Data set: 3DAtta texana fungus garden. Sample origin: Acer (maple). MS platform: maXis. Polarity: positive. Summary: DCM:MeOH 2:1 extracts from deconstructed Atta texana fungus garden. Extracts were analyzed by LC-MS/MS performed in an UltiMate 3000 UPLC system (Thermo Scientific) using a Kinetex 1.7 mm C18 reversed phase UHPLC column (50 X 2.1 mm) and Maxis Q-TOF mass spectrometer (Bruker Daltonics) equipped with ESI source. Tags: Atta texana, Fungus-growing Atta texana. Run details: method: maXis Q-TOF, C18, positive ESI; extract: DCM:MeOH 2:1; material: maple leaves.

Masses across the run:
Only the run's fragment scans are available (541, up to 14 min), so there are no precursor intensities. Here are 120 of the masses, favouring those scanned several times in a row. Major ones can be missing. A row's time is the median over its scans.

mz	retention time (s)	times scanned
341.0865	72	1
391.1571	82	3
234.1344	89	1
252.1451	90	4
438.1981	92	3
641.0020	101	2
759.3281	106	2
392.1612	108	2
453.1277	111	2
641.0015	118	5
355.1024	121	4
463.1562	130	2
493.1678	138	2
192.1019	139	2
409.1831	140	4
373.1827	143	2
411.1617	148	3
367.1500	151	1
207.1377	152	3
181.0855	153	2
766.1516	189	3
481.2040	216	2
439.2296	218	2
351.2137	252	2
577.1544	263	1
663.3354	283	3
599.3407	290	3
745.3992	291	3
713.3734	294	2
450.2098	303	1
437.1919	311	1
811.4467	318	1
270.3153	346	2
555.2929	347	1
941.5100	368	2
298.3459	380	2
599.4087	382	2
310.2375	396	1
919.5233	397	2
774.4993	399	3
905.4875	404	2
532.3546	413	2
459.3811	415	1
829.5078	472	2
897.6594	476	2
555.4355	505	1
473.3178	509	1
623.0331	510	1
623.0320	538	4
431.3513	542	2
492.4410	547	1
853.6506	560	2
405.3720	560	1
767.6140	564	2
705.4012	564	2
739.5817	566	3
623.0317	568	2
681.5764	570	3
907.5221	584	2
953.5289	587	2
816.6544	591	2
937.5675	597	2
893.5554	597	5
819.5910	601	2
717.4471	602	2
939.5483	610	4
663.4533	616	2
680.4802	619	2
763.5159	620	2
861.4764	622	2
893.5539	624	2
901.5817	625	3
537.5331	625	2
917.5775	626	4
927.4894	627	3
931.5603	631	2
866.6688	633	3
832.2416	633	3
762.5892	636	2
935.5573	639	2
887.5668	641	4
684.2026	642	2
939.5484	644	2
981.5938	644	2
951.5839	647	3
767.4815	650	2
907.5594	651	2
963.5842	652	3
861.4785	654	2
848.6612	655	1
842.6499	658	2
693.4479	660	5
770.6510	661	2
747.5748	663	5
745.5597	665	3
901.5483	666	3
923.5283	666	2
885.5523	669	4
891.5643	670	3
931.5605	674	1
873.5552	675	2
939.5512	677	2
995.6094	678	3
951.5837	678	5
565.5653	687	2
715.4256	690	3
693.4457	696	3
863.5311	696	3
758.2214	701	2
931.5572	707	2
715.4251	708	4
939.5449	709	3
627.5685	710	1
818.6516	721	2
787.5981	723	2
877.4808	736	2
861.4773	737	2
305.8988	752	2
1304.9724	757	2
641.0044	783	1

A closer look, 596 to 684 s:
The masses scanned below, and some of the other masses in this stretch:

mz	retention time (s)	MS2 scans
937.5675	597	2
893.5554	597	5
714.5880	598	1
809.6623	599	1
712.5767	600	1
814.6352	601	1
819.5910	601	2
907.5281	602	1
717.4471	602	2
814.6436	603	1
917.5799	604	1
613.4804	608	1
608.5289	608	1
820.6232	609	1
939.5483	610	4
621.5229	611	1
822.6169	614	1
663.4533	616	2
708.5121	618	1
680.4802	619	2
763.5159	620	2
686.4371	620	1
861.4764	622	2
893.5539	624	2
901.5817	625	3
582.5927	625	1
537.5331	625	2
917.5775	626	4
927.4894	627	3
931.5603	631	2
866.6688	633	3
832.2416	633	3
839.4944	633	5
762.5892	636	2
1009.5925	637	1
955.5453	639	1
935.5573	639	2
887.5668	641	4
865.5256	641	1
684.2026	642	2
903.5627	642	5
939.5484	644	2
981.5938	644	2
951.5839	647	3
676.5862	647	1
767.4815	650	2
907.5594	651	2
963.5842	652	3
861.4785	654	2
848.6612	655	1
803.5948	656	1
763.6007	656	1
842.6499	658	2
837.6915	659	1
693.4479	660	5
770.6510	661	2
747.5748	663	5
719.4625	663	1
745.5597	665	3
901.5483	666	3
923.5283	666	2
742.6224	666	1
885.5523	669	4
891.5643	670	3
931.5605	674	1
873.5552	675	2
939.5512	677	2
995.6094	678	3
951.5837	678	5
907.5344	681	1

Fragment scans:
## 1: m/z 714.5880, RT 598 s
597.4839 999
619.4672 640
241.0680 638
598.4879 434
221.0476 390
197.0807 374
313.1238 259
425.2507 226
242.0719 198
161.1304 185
Tentative composition C41H80NO8+.

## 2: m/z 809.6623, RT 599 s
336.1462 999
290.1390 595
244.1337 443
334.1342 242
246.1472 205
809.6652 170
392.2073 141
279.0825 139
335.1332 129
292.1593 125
Unassigned.

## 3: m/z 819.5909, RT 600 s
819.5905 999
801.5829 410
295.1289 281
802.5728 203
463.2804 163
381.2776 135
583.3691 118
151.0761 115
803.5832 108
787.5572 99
Precursor loses H2O to 801.5829. By mass alone: 151.0761 C9H11O2+.

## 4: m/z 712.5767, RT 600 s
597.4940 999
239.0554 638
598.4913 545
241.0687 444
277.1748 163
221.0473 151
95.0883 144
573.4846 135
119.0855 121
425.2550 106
By mass alone: 119.0855 C9H11+.

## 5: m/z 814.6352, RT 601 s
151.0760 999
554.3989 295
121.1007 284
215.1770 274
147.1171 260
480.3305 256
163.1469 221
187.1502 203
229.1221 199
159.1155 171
By mass alone: 151.0760 C9H11O2+, 147.1171 C11H15+, 121.1007 C9H13+.

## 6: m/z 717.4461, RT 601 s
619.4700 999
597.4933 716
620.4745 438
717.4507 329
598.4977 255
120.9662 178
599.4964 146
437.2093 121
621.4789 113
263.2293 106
C39H67NaO8P+; most likely C39H67O8P as [M+Na]+. No structure assigned. (p = 0.92). Likely class: Glycerophospholipids.
Annotated peaks:
717.4507: C39H67NaO8P+ (precursor)
619.4700: C39H64NaO4+ (H3PO4 lost)
437.2093: C23H34O6P+

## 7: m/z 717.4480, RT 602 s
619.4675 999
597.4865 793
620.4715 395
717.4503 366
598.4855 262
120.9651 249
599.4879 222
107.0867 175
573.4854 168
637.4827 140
C39H67NaO8P+; most likely C39H67O8P as [M+Na]+. No structure assigned. (p = 0.91). Likely class: Glycerophospholipids. A better scan would help confirm this.
Annotated peaks:
717.4503: C39H67NaO8P+ (precursor)
637.4827: C39H66NaO5+ (HPO3 lost)
619.4675: C39H64NaO4+ (H3PO4 lost)
597.4865: C37H66NaO4+

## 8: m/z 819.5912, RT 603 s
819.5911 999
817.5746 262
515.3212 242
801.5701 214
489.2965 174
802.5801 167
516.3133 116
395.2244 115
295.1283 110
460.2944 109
No annotation.

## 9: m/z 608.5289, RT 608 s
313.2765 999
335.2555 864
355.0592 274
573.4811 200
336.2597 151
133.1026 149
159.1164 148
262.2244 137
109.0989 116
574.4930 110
By mass alone: 159.1164 C12H15+.

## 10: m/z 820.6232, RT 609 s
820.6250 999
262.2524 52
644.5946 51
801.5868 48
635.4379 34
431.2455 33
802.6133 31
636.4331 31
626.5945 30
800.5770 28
A weak lead: HexCer 40:2;O3, C46H87NO9, [M+Na]+. This ion alone may not settle the call. (p = 0.58).
Annotated peaks:
820.6250: C46H87NNaO9+ (precursor)
802.6133: C46H85NNaO8+ (H2O lost)
644.5946: C40H79NNaO3+
635.4379: C34H62NNaO8+•
262.2524: C18H32N+

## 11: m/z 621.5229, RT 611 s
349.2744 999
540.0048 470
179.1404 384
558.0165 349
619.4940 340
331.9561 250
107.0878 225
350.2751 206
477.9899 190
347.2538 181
No annotation.

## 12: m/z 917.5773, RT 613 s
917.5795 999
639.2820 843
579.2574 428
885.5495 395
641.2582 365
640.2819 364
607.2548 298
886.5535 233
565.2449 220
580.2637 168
Precursor loses CH4O to 885.5495.

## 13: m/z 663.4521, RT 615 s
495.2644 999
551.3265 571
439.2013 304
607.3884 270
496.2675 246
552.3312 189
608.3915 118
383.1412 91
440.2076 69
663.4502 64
Level 2: Tris(2,4-di-tert-butylphenyl)phosphate | C42H63O4P | [M+H]+ | CC(C)(C)c1ccc(OP(=O)(Oc2ccc(C(C)(C)C)cc2C(C)(C)C)Oc2ccc(C(C)(C)C)cc2C(C)(C)C)c(C(C)(C)C)c1. Class: Organic acids and derivatives / Organic phosphoric acids and derivatives.
Annotated peaks:
663.4502: C42H64O4P+ (precursor)
607.3884: C38H56O4P+ (C4H8 lost)
551.3265: C34H48O4P+
495.2644: C30H40O4P+
439.2013: C26H32O4P+
383.1412: C22H24O4P+

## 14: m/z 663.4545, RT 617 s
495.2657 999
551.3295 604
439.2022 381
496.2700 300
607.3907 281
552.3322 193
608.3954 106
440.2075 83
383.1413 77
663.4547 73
C42H63O4P, seen as [M+H]+. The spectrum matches Tris(2,4-di-tert-butylphenyl)phosphate, CC(C)(C)c1cc(C(C)(C)C)ccc1OP(=O)(Oc1ccc(C(C)(C)C)cc1C(C)(C)C)Oc1ccc(C(C)(C)C)cc1C(C)(C)C (MSI level 2). Compound class: Organic acids and derivatives > Organic phosphoric acids and derivatives.
Annotated peaks:
663.4547: C42H64O4P+ (precursor)
607.3907: C38H56O4P+ (C4H8 lost)
551.3295: C34H48O4P+
495.2657: C30H40O4P+
439.2022: C26H32O4P+
383.1413: C22H24O4P+

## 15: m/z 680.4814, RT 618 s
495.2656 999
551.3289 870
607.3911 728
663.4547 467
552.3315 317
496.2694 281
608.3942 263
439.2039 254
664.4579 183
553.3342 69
Appears at about the same time as scan 13, and the two masses fit one molecule, C42H63O4P, as [M+H]+ there and [M+NH4]+ here. [M+NH4]+ of C42H63O4P, probably Tris(2,4-di-tert-butylphenyl)phosphate, CC(C)(C)c1ccc(OP(=O)(Oc2ccc(C(C)(C)C)cc2C(C)(C)C)Oc2ccc(C(C)(C)C)cc2C(C)(C)C)c(C(C)(C)C)c1. (p = 0.80). Likely class: Organic phosphoric acids and derivatives.
Annotated peaks:
663.4547: C42H64O4P+ (NH3 lost)
607.3911: C38H56O4P+ (C4H11N lost)
551.3289: C34H48O4P+
495.2656: C30H40O4P+
439.2039: C26H32O4P+
Candidates for C42H63O4P [M+NH4]+, with the chance of each:
Tris(2,4-di-tert-butylphenyl)phosphate, CC(C)(C)c1ccc(OP(=O)(Oc2ccc(C(C)(C)C)cc2C(C)(C)C)Oc2ccc(C(C)(C)C)cc2C(C)(C)C)c(C(C)(C)C)c1 80%
not listed 20%

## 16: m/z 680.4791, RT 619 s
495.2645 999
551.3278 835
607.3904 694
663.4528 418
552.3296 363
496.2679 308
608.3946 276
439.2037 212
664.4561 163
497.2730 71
Elutes with scan 13, and the two masses fit one molecule, C42H63O4P, as [M+H]+ there and [M+NH4]+ here. [M+NH4]+ of C42H63O4P, probably Tris(2,4-di-tert-butylphenyl)phosphate, CC(C)(C)c1ccc(OP(=O)(Oc2ccc(C(C)(C)C)cc2C(C)(C)C)Oc2ccc(C(C)(C)C)cc2C(C)(C)C)c(C(C)(C)C)c1. (p = 0.80). Likely class: Organic phosphoric acids and derivatives.
Annotated peaks:
663.4528: C42H64O4P+ (NH3 lost)
607.3904: C38H56O4P+ (C4H11N lost)
551.3278: C34H48O4P+
495.2645: C30H40O4P+
439.2037: C26H32O4P+
Candidates for C42H63O4P [M+NH4]+, with the chance of each:
Tris(2,4-di-tert-butylphenyl)phosphate, CC(C)(C)c1ccc(OP(=O)(Oc2ccc(C(C)(C)C)cc2C(C)(C)C)Oc2ccc(C(C)(C)C)cc2C(C)(C)C)c(C(C)(C)C)c1 80%
not listed 20%

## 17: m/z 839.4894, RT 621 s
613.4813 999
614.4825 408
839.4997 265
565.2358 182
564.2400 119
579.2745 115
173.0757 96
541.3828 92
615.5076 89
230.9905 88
Unknown.

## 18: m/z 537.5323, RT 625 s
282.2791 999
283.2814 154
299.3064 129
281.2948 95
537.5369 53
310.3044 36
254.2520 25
Tentatively N-[2-(hexadecanoylamino)ethyl]hexadecanamide, CCCCCCCCCCCCCCCC(=O)NCCNC(=O)CCCCCCCCCCCCCCC or a related isomer (C34H68N2O2, [M+H]+). (p = 0.67). Likely class: Fatty Acyls.
Annotated peaks:
537.5369: C34H69N2O2+ (precursor)
299.3064: C18H39N2O+
282.2791: C18H36NO+
281.2948: C18H37N2+

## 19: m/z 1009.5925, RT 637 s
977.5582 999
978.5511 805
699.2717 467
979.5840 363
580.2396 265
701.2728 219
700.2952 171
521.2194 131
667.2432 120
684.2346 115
Precursor loses CH2O to 979.5840, CH5N to 978.5511.

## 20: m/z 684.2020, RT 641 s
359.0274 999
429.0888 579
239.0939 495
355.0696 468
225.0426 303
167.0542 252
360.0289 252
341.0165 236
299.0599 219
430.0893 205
Reads as siloxane background ion. (p = 0.95)

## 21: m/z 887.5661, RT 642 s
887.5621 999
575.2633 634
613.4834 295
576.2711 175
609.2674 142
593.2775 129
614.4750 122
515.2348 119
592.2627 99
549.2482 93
Tentative composition C55H75N4O6+. (p = 0.60). Likely class: Tetrapyrroles and derivatives.
Annotated peaks:
887.5621: C55H75N4O6+ (precursor)
609.2674: C35H37N4O6+
593.2775: C35H37N4O5+
576.2711: C37H38NO5+
575.2633: C35H35N4O4+
549.2482: C33H33N4O4+
515.2348: C34H31N2O3+
Candidates for C55H74N4O6 [M+H]+, with the chance of each:
Bacteriochlorophyll B, CC=C1c2cc3[nH]c4c(c3C)C(=O)C(C(=O)OC)c4c3nc(cc4[nH]c(cc(n2)C1C)c(C(C)=O)c4C)C(C)C3CCC(=O)OCC=C(C)CCCC(C)CCCC(C)CCCC(C)C 8%
C=Cc1c(C)c2cc3nc(c4c5[nH]c(cc6nc(cc1[nH]2)C(CO)=C6CC)c(C)c5C(O)=C4C(=O)OC)C(CCC(=O)OCC=C(C)CCCC(C)CCCC(C)CCCC(C)C)C3C 6%
CCC1=C(C)c2cc3[nH]c(cc4nc(c5c6[nH]c(cc1n2)c(C)c6C(=O)C5C(=O)OC)C(CCC(=O)OCC=C(C)CCCC(C)CCCC(C)CCCC(C)C)C4C)c(C)c3C(C)=O 4%
C=Cc1c2[nH]c(c1C)C=C1NC(=C3c4[nH]c(c(C)c4C(=O)C3C(=O)OC)C=c3[nH]c(c(C=O)c3CC)=C2)C(CCC(=O)OCC=C(C)CCCC(C)CCCC(C)CCCC(C)C)C1C 4%
not listed 78%

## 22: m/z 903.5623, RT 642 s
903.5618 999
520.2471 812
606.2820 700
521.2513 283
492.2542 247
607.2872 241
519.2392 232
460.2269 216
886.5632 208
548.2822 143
Tentative composition C55H75N4O7+. This spectrum alone may not be enough to confirm it. (p = 0.71).
Annotated peaks:
903.5618: C55H75N4O7+ (precursor)
886.5632: C55H74N4O6+•
606.2820: C38H40NO6+
548.2822: C36H38NO4+
520.2471: C34H34NO4+
492.2542: C33H34NO3+
460.2269: C32H30NO2+

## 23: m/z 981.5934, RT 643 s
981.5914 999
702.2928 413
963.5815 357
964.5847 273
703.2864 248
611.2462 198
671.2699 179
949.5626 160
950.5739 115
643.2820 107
Precursor loses H2O to 963.5815, CH4O to 949.5626.

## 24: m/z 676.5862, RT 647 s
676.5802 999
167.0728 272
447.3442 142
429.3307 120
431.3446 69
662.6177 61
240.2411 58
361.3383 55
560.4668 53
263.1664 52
Tentative composition C40H79NNaO5+. This ion alone may not settle the call.

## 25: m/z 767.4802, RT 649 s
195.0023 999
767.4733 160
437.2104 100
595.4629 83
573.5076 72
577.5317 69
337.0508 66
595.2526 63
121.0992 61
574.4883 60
Tentative composition C40H73NaO10P+.
Annotated peaks:
767.4733: C40H73NaO10P+ (precursor)
577.5317: C39H70NaO+
573.5076: C34H69O6+
195.0023: C3H9NaO6P+

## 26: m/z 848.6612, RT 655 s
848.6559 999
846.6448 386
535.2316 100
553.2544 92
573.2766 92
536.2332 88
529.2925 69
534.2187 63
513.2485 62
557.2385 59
Tentative composition C48H91NNaO9+. This ion alone may not settle the call.

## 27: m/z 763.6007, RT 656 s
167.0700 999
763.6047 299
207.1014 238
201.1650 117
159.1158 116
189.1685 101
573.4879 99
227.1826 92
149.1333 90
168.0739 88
By mass alone: 159.1158 C12H15+, 149.1333 C11H17+.

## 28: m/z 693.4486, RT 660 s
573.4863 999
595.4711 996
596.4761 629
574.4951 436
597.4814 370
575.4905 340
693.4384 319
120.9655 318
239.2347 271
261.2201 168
Lipid PA 34:3 (C37H67O8P, [M+Na]+); chains and positions are not fixed. (p = 0.91).
Annotated peaks:
693.4384: C37H67NaO8P+ (precursor)
597.4814: C37H66NaO4+ (HO4P lost)
596.4761: C37H65NaO4+•
595.4711: C37H64NaO4+ (H3PO4 lost)
573.4863: C35H66NaO4+

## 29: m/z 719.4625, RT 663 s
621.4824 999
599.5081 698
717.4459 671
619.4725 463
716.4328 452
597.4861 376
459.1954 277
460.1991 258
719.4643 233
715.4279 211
Likely the lipid PA 36:4 (C39H69O8P, [M+Na]+).

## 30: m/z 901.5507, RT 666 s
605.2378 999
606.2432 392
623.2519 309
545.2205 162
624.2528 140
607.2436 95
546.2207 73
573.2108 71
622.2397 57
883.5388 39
Tentatively C=Cc1c(C)c2cc3nc(c4c5[nH]c(cc6nc(cc1[nH]2)C(C=O)=C6CC)c(C)c5C(=O)C4(O)C(=O)OC)C(CCC(=O)OCC=C(C)CCCC(C)CCCC(C)CCCC(C)C)C3C or a related isomer (C55H72N4O7, [M+H]+). (p = 0.52). Likely class: Tetrapyrroles and derivatives.
Annotated peaks:
623.2519: C35H35N4O7+
605.2378: C35H33N4O6+
573.2108: C34H29N4O5+
546.2207: C30H32N3O7+
545.2205: C33H29N4O4+

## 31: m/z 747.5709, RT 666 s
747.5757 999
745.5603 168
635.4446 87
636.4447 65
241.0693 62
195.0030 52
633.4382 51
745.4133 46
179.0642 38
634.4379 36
Tentative composition C43H80NaO8+. This ion alone may not settle the call.

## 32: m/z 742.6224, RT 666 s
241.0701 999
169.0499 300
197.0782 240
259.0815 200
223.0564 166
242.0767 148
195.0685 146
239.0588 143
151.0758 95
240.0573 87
Tentative composition C43H84NO8+. (p = 0.64).
Annotated peaks:
259.0815: C11H15O7+
242.0767: C11H14O6+•
241.0701: C11H13O6+
195.0685: C13H9NO+•
169.0499: C8H9O4+
151.0758: C9H11O2+

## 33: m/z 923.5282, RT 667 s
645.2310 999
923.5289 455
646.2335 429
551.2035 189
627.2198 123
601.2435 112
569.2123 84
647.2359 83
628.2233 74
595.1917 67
Appears at about the same time as scan 30, and together they fit one molecule, C55H72N4O7, as [M+H]+ there and [M+Na]+ here. That would make the ion C55H72N4NaO7+.
Annotated peaks:
923.5289: C55H72N4NaO7+ (precursor)
627.2198: C35H32N4NaO6+
595.1917: C34H28N4NaO5+

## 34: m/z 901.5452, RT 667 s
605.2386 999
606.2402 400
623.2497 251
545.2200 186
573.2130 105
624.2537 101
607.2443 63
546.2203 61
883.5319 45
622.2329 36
Tentatively C=Cc1c(C)c2cc3nc(c4c5[nH]c(cc6nc(cc1[nH]2)C(C=O)=C6CC)c(C)c5C(=O)C4(O)C(=O)OC)C(CCC(=O)OCC=C(C)CCCC(C)CCCC(C)CCCC(C)C)C3C or a related isomer (C55H72N4O7, [M+H]+). (p = 0.52). Likely class: Tetrapyrroles and derivatives.
Annotated peaks:
883.5319: C55H71N4O6+ (H2O lost)
623.2497: C35H35N4O7+
605.2386: C35H33N4O6+
573.2130: C34H29N4O5+
546.2203: C30H32N3O7+
545.2200: C33H29N4O4+

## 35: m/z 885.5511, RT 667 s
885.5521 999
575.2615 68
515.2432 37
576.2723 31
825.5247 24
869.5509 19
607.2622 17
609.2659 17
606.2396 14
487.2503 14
Tentative composition C55H73N4O6+. This spectrum alone may not be enough to confirm it. (p = 0.68).
Annotated peaks:
885.5521: C55H73N4O6+ (precursor)
576.2723: C37H38NO5+
575.2615: C35H35N4O4+

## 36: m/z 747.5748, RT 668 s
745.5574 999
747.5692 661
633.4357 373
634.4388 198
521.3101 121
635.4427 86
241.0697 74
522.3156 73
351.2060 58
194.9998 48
Tentative composition C43H80NaO8+. This ion alone may not settle the call.

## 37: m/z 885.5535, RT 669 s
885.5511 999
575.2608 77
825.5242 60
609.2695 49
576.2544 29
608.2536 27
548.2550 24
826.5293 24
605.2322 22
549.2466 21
Tentative composition C55H73N4O6+. This spectrum alone may not be enough to confirm it. (p = 0.55).
Annotated peaks:
885.5511: C55H73N4O6+ (precursor)
825.5242: C54H69N2O5+ (CH4N2O lost)
609.2695: C35H37N4O6+
575.2608: C35H35N4O4+
549.2466: C33H33N4O4+
548.2550: C34H34N3O4+
Candidates for C55H72N4O6 [M+H]+, with the chance of each:
C=CC1=C(C)C2=NC1=CC1=NC(=C(CC)C1=CO)C=c1[nH]c3c(c1C)C(=O)C(C(=O)OC)C=3C1=NC(=C2)C(C)C1CCC(=O)OCC=C(C)CCCC(C)CCCC(C)CCCC(C)C 19%
C=CC1=C(C)C2=NC1=CC1=NC(=CC3=NC4=C(C5=NC(=C2)C(C)C5CCC(=O)OCC=C(C)CCCC(C)CCCC(C)CCCC(C)C)C(O)(C(=O)OC)C(=O)C4=C3C)C(CC)=C1C 3%
not listed 78%

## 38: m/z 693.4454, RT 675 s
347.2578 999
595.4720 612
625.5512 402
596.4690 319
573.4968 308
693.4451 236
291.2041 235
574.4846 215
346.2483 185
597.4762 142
A weak lead: PA 34:3, C37H67O8P, [M+Na]+.

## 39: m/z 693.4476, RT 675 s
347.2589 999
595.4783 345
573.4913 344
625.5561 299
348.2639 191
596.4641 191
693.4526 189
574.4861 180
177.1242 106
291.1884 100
A weak lead: PA 34:3, C37H67O8P, [M+Na]+.

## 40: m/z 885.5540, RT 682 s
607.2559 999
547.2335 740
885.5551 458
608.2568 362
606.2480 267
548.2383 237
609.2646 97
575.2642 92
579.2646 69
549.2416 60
C55H73N4O6+; most likely C55H72N4O6 as [M+H]+. No structure assigned. (p = 0.90). Likely class: Tetrapyrroles and derivatives.
Annotated peaks:
885.5551: C55H73N4O6+ (precursor)
607.2559: C35H35N4O6+
606.2480: C35H34N4O6+•
575.2642: C35H35N4O4+
547.2335: C33H31N4O4+

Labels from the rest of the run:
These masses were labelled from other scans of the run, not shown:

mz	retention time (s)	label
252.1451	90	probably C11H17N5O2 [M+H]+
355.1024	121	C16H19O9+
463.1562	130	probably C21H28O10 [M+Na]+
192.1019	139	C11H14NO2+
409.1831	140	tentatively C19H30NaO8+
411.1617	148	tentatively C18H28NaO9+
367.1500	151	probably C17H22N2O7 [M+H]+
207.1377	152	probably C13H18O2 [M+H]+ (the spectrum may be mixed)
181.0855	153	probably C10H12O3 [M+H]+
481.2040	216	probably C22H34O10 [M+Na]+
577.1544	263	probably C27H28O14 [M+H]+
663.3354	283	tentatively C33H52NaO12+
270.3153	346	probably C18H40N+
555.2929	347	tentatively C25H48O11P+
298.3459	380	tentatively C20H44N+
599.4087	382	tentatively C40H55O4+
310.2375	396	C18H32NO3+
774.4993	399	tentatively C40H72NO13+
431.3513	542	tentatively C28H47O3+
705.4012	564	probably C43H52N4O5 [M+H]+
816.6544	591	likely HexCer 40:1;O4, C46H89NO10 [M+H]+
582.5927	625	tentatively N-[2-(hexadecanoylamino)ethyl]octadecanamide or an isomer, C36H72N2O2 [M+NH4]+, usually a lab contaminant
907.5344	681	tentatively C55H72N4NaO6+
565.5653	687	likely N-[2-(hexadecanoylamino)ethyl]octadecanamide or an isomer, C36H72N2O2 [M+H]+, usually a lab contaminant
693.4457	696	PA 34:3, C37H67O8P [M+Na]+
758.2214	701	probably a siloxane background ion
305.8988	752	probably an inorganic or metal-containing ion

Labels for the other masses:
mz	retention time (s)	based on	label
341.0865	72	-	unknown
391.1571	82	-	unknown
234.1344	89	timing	probably [M+H-H2O]+ of the molecule that gives 252.1451 (C11H17N5O2)
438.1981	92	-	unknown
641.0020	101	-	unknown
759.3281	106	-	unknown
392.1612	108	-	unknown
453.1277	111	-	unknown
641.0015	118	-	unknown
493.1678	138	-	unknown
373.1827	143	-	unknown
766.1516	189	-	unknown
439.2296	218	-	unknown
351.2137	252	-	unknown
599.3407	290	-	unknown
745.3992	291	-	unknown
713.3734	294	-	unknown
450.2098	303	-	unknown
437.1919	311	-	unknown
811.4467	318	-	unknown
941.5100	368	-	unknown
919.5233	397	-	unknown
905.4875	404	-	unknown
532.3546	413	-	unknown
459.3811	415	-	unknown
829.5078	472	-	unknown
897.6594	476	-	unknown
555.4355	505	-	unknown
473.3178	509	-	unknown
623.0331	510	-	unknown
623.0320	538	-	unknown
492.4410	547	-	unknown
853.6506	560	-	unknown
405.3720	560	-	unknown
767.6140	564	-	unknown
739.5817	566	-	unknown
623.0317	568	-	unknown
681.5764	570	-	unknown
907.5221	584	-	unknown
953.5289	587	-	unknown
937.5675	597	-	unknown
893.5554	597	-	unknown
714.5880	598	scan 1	tentatively C41H80NO8+
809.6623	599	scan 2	unknown
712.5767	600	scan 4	unknown
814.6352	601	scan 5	unknown
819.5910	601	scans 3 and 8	unknown
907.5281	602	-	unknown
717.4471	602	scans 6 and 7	probably C39H67O8P [M+Na]+
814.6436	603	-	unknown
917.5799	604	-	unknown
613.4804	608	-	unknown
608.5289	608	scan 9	unknown
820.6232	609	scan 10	tentatively HexCer 40:2;O3, C46H87NO9 [M+Na]+
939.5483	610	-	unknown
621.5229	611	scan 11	unknown
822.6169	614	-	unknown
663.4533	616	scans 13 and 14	putatively Tris(2,4-di-tert-butylphenyl)phosphate, C42H63O4P [M+H]+, usually a lab contaminant
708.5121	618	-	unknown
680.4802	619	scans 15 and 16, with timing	probably [M+NH4]+ of the molecule that gives 663.4533 (putatively Tris(2,4-di-tert-butylphenyl)phosphate), usually a lab contaminant
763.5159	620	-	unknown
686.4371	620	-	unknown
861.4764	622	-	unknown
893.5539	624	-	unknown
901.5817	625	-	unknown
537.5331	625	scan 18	tentatively N-[2-(hexadecanoylamino)ethyl]hexadecanamide or an isomer, C34H68N2O2 [M+H]+, usually a lab contaminant
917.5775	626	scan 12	unknown
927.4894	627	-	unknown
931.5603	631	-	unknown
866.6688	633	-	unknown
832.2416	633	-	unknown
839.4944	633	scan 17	unknown
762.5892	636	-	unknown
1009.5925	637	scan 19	unknown
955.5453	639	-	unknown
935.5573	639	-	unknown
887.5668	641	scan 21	tentatively C55H75N4O6+
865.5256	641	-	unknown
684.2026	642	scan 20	probably a siloxane background ion
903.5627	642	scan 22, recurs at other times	tentatively C55H75N4O7+ (perhaps background, or a peak's tail)
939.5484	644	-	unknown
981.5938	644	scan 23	unknown
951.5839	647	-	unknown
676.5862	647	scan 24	tentatively C40H79NNaO5+
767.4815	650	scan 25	tentatively C40H73NaO10P+
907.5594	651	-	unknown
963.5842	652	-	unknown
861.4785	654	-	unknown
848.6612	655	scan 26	tentatively C48H91NNaO9+
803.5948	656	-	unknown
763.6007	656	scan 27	unknown
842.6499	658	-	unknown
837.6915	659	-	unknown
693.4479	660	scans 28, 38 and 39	PA 34:3, C37H67O8P [M+Na]+
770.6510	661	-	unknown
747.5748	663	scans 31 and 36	tentatively C43H80NaO8+
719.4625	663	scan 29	likely PA 36:4, C39H69O8P [M+Na]+
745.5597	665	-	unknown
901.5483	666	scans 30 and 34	tentatively C=Cc1c(C)c2cc3nc(c4c5[nH]c(cc6nc(cc1[nH]2)C(C=O)=C6CC)c(C)c5C(=O)C4(O)C(=O)OC)C(CCC(=O)OCC=C(C)CCCC(C)CCCC(C)CCCC(C)C)C3C or an isomer, C55H72N4O7 [M+H]+
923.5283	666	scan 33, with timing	probably [M+Na]+ of the molecule that gives 901.5483 (C55H72N4O7)
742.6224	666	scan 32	tentatively C43H84NO8+
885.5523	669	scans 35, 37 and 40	probably C55H72N4O6 [M+H]+
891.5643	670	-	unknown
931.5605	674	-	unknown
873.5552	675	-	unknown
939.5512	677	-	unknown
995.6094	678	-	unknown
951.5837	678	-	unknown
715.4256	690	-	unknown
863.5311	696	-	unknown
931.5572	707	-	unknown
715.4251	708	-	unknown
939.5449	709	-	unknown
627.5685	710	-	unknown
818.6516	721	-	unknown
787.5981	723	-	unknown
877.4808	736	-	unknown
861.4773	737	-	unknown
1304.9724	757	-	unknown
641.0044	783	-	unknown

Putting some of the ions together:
- At 90 s, 2 masses probably come from one molecule, C11H17N5O2: 252.1451 [M+H]+ and 234.1344 [M+H-H2O]+.
- At 616 s, 2 masses probably come from one molecule, putatively Tris(2,4-di-tert-butylphenyl)phosphate (C42H63O4P), usually a lab contaminant: 663.4533 [M+H]+ and 680.4802 [M+NH4]+.
- At 666 s, 2 masses probably come from one molecule, tentatively C=Cc1c(C)c2cc3nc(c4c5[nH]c(cc6nc(cc1[nH]2)C(C=O)=C6CC)c(C)c5C(=O)C4(O)C(=O)OC)C(CCC(=O)OCC=C(C)CCCC(C)CCCC(C)CCCC(C)C)C3C or an isomer (C55H72N4O7): 901.5483 [M+H]+ and 923.5283 [M+Na]+.